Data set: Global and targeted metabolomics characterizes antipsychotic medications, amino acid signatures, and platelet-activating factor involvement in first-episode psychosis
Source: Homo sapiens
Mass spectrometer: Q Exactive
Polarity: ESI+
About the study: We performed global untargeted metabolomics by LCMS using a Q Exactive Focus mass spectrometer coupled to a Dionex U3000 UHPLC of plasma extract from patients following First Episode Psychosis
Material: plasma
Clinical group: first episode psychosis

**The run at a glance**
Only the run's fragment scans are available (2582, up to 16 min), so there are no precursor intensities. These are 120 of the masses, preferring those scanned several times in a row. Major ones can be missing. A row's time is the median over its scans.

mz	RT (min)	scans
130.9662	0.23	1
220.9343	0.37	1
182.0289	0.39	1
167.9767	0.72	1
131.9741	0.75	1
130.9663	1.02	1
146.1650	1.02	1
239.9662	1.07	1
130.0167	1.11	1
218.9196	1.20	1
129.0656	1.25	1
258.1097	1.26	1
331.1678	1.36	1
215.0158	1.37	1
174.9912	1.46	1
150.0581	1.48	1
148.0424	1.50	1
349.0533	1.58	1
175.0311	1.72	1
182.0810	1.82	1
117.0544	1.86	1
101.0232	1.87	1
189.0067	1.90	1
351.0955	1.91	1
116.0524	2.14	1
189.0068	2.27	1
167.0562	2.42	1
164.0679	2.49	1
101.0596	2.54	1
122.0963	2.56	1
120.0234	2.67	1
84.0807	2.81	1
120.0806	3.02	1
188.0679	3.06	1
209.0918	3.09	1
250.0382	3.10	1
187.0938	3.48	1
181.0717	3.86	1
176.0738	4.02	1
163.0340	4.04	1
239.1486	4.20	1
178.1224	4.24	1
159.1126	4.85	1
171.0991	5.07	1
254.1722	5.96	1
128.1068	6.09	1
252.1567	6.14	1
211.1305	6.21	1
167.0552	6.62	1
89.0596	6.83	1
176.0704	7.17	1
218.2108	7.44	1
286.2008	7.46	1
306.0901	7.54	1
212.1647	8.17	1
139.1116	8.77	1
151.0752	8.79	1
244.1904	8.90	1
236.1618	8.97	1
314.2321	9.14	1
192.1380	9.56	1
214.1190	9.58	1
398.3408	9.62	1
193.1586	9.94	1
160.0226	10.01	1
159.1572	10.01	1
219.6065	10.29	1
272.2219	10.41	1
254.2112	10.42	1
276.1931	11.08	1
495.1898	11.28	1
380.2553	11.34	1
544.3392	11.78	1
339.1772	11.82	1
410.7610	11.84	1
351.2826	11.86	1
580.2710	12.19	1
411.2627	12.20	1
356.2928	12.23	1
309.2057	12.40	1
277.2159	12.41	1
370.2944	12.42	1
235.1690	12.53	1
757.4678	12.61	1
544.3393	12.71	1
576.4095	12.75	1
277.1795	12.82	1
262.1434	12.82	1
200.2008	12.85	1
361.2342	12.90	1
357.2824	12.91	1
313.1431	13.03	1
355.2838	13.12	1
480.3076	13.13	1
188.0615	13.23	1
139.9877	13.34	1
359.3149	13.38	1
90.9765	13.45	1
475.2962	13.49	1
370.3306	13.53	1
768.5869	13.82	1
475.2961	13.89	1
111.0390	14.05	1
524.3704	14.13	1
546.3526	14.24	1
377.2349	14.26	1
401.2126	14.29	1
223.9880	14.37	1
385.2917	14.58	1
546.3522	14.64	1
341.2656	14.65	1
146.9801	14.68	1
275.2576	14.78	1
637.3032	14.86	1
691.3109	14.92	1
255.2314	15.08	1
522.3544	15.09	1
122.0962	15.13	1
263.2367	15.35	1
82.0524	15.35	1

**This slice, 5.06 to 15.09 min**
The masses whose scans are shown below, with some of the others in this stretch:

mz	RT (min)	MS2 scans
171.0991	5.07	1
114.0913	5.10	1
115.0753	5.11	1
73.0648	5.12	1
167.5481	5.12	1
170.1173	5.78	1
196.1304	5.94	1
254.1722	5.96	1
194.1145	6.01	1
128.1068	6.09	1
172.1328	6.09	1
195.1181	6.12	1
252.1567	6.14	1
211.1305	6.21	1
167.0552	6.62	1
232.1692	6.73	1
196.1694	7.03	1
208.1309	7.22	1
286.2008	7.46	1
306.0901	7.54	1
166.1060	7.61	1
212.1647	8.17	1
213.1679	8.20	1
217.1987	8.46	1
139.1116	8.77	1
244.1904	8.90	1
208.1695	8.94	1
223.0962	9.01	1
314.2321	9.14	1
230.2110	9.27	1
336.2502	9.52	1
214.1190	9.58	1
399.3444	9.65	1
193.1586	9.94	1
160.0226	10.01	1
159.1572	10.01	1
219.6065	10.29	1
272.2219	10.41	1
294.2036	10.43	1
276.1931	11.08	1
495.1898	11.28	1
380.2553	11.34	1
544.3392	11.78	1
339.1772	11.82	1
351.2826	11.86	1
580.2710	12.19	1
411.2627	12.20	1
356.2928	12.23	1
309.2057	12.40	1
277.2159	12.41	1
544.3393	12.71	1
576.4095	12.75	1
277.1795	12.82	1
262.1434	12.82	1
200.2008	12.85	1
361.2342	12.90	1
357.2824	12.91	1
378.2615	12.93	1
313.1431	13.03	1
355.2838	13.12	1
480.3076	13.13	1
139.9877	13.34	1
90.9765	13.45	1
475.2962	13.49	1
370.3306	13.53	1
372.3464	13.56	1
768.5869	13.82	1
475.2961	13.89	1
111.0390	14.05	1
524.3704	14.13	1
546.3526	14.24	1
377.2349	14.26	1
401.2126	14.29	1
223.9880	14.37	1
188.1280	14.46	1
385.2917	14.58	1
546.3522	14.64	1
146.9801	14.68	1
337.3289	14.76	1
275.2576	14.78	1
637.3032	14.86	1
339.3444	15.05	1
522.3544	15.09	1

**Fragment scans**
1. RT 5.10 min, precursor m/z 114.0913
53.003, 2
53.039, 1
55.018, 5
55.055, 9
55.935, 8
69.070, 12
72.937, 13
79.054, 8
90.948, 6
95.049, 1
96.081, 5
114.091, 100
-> The ion is C6H12NO+.
Peak assignments: 53.003: C3HO+; 53.039: C4H5+ (C2H7NO lost); 55.018: C3H3O+ (C3H9N lost); 55.055: C4H7+ (C2H5NO lost); 69.070: C5H9+ (CH3NO lost); 79.054: C6H7+ (H2O + NH3 lost); 96.081: C6H10N+ (H2O lost); 114.091: precursor

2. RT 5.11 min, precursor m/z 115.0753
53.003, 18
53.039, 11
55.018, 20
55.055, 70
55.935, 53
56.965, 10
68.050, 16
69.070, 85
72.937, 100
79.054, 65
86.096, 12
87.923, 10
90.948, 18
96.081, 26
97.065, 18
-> Mass differences fit H2O to 97.065, 2 H2O to 79.054, CH2O2 to 69.070, C2H4O2 to 55.055. Low-mass fragments fit 97.065 C6H9O+, 69.070 C5H9+, 68.050 C4H6N+, 55.055 C4H7+, 55.018 C3H3O+, 53.039 C4H5+.

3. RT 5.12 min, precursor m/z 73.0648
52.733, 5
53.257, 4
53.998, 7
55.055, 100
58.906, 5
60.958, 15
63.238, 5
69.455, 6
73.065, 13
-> C4H9O+; most likely C4H8O as [M+H]+. No structure assigned.
Possible structures for C4H8O [M+H]+ (probability): 2-methylpropanal, CC(C)C=O 0.17; 3-Buten-1-ol, C=CCCO 0.07; Cyclobutanol, OC1CCC1 0.06; Butanone, CCC(C)=O 0.06; not listed 0.64
Peak assignments: 55.055: C4H7+ (H2O lost); 73.065: precursor

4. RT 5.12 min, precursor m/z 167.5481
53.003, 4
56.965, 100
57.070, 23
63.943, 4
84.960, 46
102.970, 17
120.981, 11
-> Reads as inorganic or metal-containing ion.

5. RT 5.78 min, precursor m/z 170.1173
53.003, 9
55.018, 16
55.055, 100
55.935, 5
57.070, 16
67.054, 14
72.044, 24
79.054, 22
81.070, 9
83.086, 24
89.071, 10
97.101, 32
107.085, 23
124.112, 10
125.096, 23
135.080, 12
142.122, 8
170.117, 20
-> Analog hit: Azelaic acid | O=C(O)CCCCCCCC(=O)O | [M+H-H2O]+ | delta -0.9840 | +HN -O. Ion formula C9H16NO2+. Probably O replaced by NH (such as acid to amide); the site is not known. The formula is firmer than the structure.
Peak assignments: 55.018: C3H3O+; 55.055: C4H7+; 67.054: C5H7+; 72.044: C3H6NO+ (C6H10O lost); 79.054: C6H7+ (C3H9NO2 lost); 81.070: C6H9+ (C3H7NO2 lost); 83.086: C6H11+ (C3H5NO2 lost); 97.101: C7H13+ (C2H3NO2 lost); 107.085: C8H11+ (CH5NO2 lost); 124.112: C8H14N+ (CH2O2 lost); 125.096: C8H13O+ (CH3NO lost); 135.080: C9H11O+ (H2O + NH3 lost); 170.117: precursor

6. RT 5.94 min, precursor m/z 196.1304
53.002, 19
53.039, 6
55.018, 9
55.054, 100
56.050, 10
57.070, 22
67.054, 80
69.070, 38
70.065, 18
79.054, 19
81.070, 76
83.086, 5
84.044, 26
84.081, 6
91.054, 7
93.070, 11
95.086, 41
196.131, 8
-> The ion is C9H19NNaO2+. This ion alone may not settle the call.
Peak assignments: 53.002: C3HO+; 53.039: C4H5+; 55.018: C3H3O+; 55.054: C4H7+; 56.050: C3H6N+; 57.070: C4H9+; 67.054: C5H7+; 69.070: C5H9+; 70.065: C4H8N+; 79.054: C6H7+; 81.070: C6H9+; 83.086: C6H11+; 84.044: C4H6NO+; 84.081: C5H10N+; 91.054: C7H7+; 93.070: C7H9+; 95.086: C7H11+; 196.131: precursor

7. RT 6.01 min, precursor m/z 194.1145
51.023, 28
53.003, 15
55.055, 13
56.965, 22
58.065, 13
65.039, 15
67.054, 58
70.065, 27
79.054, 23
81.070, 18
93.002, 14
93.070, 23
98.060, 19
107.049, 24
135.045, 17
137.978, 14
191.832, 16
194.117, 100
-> The ion is C9H17NNaO2+. This ion alone may not settle the call.
Peak assignments: 51.023: C4H3+; 53.003: C3HO+; 55.055: C4H7+; 58.065: C3H8N+; 65.039: C5H5+; 67.054: C5H7+; 70.065: C4H8N+; 79.054: C6H7+; 81.070: C6H9+; 93.070: C7H9+; 98.060: C5H8NO+ (C4H9NaO lost); 107.049: C7H7O+; 194.117: precursor

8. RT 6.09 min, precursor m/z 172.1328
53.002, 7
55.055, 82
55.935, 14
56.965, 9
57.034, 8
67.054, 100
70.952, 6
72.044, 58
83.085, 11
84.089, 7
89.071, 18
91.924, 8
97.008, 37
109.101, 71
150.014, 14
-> The ion is C9H18NO2+.
Peak assignments: 53.002: C3HO+; 55.055: C4H7+; 57.034: C3H5O+; 67.054: C5H7+; 72.044: C3H6NO+; 83.085: C6H11+ (C3H7NO2 lost); 109.101: C8H13+ (CH5NO2 lost)

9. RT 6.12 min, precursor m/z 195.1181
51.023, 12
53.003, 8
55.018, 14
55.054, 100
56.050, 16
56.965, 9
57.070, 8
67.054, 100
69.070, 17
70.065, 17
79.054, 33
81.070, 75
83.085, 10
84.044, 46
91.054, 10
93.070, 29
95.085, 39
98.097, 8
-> Low-mass fragments fit 95.085 C7H11+, 91.054 C7H7+, 83.085 C6H11+, 81.070 C6H9+, 57.070 C4H9+, 51.023 C4H3+.

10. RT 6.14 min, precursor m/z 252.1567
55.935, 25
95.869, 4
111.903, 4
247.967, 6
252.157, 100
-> Best ion formula, uncertain: C12H23NNaO3+. This ion alone may not settle the call.

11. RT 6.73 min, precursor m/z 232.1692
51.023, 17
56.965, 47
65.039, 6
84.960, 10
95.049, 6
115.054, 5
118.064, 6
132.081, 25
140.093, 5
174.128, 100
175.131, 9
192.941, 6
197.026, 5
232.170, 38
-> C15H22NO+; most likely C15H21NO as [M+H]+. No structure assigned.
Peak assignments: 51.023: C4H3+; 65.039: C5H5+; 95.049: C6H7O+; 115.054: C9H7+; 118.064: C8H8N+; 132.081: C9H10N+; 174.128: C12H16N+ (C3H6O lost); 232.170: precursor

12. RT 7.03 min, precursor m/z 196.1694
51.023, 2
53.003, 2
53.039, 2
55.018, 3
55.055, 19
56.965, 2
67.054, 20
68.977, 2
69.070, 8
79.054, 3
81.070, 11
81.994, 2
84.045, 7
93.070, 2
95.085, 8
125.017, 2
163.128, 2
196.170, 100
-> C12H22NO+; most likely C12H21NO as [M+H]+. No structure assigned.
Possible structures for C12H21NO [M+H]+ (probability): 5-[(E)-oct-1-enyl]pyrrolidin-2-one, CCCCCCC=CC1CCC(=O)N1 0.16; not listed 0.84
Peak assignments: 51.023: C4H3+; 53.003: C3HO+; 53.039: C4H5+; 55.018: C3H3O+; 55.055: C4H7+; 67.054: C5H7+; 69.070: C5H9+; 79.054: C6H7+; 81.070: C6H9+; 84.045: C4H6NO+; 93.070: C7H9+; 95.085: C7H11+; 196.170: precursor

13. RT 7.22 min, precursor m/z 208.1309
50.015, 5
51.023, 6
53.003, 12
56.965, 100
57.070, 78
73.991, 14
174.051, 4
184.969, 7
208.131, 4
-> Low-mass fragments fit 57.070 C4H9+.

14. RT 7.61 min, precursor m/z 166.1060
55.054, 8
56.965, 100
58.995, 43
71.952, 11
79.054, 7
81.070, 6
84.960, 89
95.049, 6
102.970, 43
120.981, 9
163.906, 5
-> Unassigned.

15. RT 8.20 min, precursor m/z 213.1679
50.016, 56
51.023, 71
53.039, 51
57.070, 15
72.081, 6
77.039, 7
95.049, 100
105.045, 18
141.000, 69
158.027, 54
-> Low-mass fragments fit 72.081 C4H10N+, 57.070 C4H9+, 53.039 C4H5+.

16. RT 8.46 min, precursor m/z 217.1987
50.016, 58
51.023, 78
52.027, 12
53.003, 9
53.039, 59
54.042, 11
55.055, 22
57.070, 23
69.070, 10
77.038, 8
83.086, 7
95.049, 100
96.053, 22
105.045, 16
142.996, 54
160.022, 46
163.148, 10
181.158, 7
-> Low-mass fragments fit 57.070 C4H9+.

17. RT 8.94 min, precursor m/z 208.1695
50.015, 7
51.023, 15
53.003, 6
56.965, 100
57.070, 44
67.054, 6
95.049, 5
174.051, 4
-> The ion is C13H22NO+. This ion alone may not settle the call. Some main peaks are unassigned, so the spectrum may be mixed.

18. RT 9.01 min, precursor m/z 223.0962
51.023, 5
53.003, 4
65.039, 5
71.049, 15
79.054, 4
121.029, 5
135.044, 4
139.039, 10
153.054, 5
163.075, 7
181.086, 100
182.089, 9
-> The ion is C12H15O4+.
Peak assignments: 51.023: C4H3+; 53.003: C3HO+; 65.039: C5H5+; 71.049: C4H7O+; 79.054: C6H7+; 121.029: C7H5O2+; 135.044: C8H7O2+ (C4H8O2 lost); 139.039: C7H7O3+ (C5H8O lost); 153.054: C8H9O3+ (C4H6O lost); 163.075: C10H11O2+ (C2H4O2 lost); 181.086: C10H13O3+ (C2H2O lost)

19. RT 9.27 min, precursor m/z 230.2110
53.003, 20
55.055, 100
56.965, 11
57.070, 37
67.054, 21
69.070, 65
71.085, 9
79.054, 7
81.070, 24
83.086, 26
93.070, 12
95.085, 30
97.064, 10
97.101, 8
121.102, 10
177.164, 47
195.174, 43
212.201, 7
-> The ion is C13H28NO2+.
Peak assignments: 53.003: C3HO+; 55.055: C4H7+; 57.070: C4H9+; 67.054: C5H7+; 69.070: C5H9+; 71.085: C5H11+; 79.054: C6H7+; 81.070: C6H9+; 83.086: C6H11+; 93.070: C7H9+; 95.085: C7H11+; 97.064: C6H9O+; 97.101: C7H13+; 121.102: C9H13+; 177.164: C13H21+ (2 H2O + NH3 lost); 195.174: C13H23O+ (H2O + NH3 lost); 212.201: C13H26NO+ (H2O lost)

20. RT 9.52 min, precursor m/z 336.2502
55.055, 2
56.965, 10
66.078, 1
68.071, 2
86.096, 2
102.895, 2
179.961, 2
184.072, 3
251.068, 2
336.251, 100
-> Low-mass fragments fit 86.096 C5H12N+, 55.055 C4H7+.

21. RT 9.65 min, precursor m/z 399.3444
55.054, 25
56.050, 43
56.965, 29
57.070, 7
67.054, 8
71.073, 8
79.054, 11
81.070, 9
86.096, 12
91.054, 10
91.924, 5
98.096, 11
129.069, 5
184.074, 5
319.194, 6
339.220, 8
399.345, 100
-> Tentatively Solanidine, CC1CCC2C(C)C3C(CC4C5CC=C6CC(O)CCC6(C)C5CCC43C)N2C1 (C27H43NO, [M+H]+). What was isolated is the M+1 isotope of that ion.

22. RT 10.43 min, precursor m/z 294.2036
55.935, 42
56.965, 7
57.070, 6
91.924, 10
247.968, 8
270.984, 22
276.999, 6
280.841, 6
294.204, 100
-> The ion is C15H29NNaO3+. This ion alone may not settle the call.

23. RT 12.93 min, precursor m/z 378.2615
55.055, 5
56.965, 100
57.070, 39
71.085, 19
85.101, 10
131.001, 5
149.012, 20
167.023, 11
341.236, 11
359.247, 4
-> The ion is C20H37NNaO4+. This ion alone may not settle the call.

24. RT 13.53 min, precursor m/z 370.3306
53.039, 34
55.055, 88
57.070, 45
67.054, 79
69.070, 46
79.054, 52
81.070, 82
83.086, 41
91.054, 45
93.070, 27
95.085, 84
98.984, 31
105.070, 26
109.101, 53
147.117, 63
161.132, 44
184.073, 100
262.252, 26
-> Low-mass fragments fit 161.132 C12H17+, 147.117 C11H15+, 109.101 C8H13+, 105.070 C8H9+, 95.085 C7H11+, 93.070 C7H9+, 91.054 C7H7+, 83.086 C6H11+, 81.070 C6H9+, 79.054 C6H7+, 69.070 C5H9+, 67.054 C5H7+, 57.070 C4H9+, 55.055 C4H7+, 53.039 C4H5+. Commonly read as 91.054 (benzyl or tropylium), though other structures fit.

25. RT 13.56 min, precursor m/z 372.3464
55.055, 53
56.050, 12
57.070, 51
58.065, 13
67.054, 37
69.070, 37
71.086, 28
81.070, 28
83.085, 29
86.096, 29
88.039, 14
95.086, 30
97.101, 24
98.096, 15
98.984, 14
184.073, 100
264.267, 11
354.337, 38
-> Mass differences fit H2O to 354.337. Low-mass fragments fit 98.096 C6H12N+, 97.101 C7H13+, 95.086 C7H11+, 88.039 C3H6NO2+, 86.096 C5H12N+, 83.085 C6H11+, 81.070 C6H9+, 71.086 C5H11+, 69.070 C5H9+, 67.054 C5H7+, 58.065 C3H8N+, 57.070 C4H9+, 56.050 C3H6N+, 55.055 C4H7+.

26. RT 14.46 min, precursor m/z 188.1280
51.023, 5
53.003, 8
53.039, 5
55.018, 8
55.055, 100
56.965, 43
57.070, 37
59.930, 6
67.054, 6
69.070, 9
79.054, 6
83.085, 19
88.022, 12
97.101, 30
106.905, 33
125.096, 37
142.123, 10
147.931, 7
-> C9H18NO3+; most likely C9H17NO3 as [M+H]+. No structure assigned.
Peak assignments: 51.023: C4H3+; 53.003: C3HO+; 53.039: C4H5+; 55.018: C3H3O+; 55.055: C4H7+; 57.070: C4H9+; 67.054: C5H7+; 69.070: C5H9+; 79.054: C6H7+; 83.085: C6H11+; 97.101: C7H13+ (C2H5NO3 lost); 125.096: C8H13O+ (CH5NO2 lost); 142.123: C8H16NO+ (CH2O2 lost)

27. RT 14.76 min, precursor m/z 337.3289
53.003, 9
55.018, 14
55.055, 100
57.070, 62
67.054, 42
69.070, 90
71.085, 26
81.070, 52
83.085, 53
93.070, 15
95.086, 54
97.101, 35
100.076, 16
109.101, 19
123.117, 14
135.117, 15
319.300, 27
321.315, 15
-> A weak lead: FA 22:2 amide, C22H41NO, [M+H]+. What was isolated is the M+1 isotope of that ion.

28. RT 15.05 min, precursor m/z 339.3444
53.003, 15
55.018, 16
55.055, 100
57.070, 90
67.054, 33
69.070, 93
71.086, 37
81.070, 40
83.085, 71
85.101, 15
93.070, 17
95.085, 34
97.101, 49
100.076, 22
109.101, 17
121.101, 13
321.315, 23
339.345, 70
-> [M+H]+ of FA 22:1 amide, C22H43NO. What was isolated is the M+1 isotope of that ion.

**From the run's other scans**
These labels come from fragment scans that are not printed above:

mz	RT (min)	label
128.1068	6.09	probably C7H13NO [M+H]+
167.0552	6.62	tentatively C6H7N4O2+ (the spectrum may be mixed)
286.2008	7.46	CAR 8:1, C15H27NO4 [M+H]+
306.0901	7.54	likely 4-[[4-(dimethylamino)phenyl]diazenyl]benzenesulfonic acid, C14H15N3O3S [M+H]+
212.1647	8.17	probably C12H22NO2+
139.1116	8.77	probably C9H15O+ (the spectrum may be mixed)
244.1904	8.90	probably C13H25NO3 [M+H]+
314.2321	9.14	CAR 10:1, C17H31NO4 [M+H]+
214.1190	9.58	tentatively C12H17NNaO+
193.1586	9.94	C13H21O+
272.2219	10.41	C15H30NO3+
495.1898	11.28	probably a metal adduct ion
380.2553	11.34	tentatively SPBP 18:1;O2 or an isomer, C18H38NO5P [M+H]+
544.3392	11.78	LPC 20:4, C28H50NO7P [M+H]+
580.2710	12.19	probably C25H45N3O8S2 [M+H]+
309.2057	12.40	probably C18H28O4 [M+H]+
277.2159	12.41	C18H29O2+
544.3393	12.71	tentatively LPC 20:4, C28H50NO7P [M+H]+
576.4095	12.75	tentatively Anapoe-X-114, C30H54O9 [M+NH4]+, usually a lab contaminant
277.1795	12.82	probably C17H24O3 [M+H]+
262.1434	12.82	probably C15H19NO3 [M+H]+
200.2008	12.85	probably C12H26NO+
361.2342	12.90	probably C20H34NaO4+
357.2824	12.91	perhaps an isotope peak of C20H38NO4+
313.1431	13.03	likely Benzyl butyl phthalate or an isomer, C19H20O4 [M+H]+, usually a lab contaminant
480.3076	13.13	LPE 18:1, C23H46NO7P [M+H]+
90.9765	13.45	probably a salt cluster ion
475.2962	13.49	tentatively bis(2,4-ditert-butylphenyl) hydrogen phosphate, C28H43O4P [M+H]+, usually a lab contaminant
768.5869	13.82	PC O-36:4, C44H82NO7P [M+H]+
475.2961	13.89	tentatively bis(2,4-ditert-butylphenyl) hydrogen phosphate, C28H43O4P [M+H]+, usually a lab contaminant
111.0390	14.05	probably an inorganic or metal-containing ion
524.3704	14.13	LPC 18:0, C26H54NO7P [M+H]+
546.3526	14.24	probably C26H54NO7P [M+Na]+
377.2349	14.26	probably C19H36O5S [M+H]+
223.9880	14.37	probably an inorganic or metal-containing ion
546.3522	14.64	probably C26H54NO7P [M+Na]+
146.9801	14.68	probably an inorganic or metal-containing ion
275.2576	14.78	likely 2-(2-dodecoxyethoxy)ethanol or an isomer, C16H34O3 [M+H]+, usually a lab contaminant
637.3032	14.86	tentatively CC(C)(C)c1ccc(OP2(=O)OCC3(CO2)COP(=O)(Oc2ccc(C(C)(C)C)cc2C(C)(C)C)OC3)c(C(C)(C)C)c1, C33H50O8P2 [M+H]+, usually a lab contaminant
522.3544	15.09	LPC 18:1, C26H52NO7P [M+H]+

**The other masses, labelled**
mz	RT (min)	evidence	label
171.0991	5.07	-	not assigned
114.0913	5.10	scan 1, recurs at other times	C6H12NO+ (perhaps background, or a peak's tail)
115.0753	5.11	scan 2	not assigned
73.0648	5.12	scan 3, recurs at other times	probably C4H8O [M+H]+ (perhaps background, or a peak's tail)
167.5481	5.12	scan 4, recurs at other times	probably an inorganic or metal-containing ion (perhaps background, or a peak's tail)
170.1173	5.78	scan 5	C9H16NO2+
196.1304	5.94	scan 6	probably C9H19NNaO2+
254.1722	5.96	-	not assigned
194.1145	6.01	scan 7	probably C9H17NNaO2+
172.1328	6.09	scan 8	C9H18NO2+
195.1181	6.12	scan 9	not assigned
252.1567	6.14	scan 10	tentatively C12H23NNaO3+
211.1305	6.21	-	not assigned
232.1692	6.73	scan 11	probably C15H21NO [M+H]+
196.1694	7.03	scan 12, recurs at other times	probably C12H21NO [M+H]+ (perhaps background, or a peak's tail)
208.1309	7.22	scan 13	not assigned
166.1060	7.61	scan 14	not assigned
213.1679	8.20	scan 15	not assigned
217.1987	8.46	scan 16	not assigned
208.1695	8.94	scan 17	probably C13H22NO+ (the spectrum may be mixed)
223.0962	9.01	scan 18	C12H15O4+
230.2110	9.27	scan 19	C13H28NO2+
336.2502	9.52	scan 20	not assigned
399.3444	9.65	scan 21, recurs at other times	perhaps an isotope peak of C27H44NO+ (perhaps background, or a peak's tail)
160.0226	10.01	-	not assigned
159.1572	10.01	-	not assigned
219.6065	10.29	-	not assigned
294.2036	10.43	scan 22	probably C15H29NNaO3+
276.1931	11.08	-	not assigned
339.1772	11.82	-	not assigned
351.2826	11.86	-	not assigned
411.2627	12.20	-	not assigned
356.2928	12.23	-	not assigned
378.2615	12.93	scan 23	probably C20H37NNaO4+
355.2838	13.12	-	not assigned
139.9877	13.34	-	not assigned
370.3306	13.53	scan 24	not assigned
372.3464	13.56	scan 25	not assigned
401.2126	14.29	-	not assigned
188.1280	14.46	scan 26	probably C9H17NO3 [M+H]+
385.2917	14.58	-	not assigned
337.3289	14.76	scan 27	perhaps an isotope peak of C22H42NO+
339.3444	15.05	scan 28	perhaps an isotope peak of C22H44NO+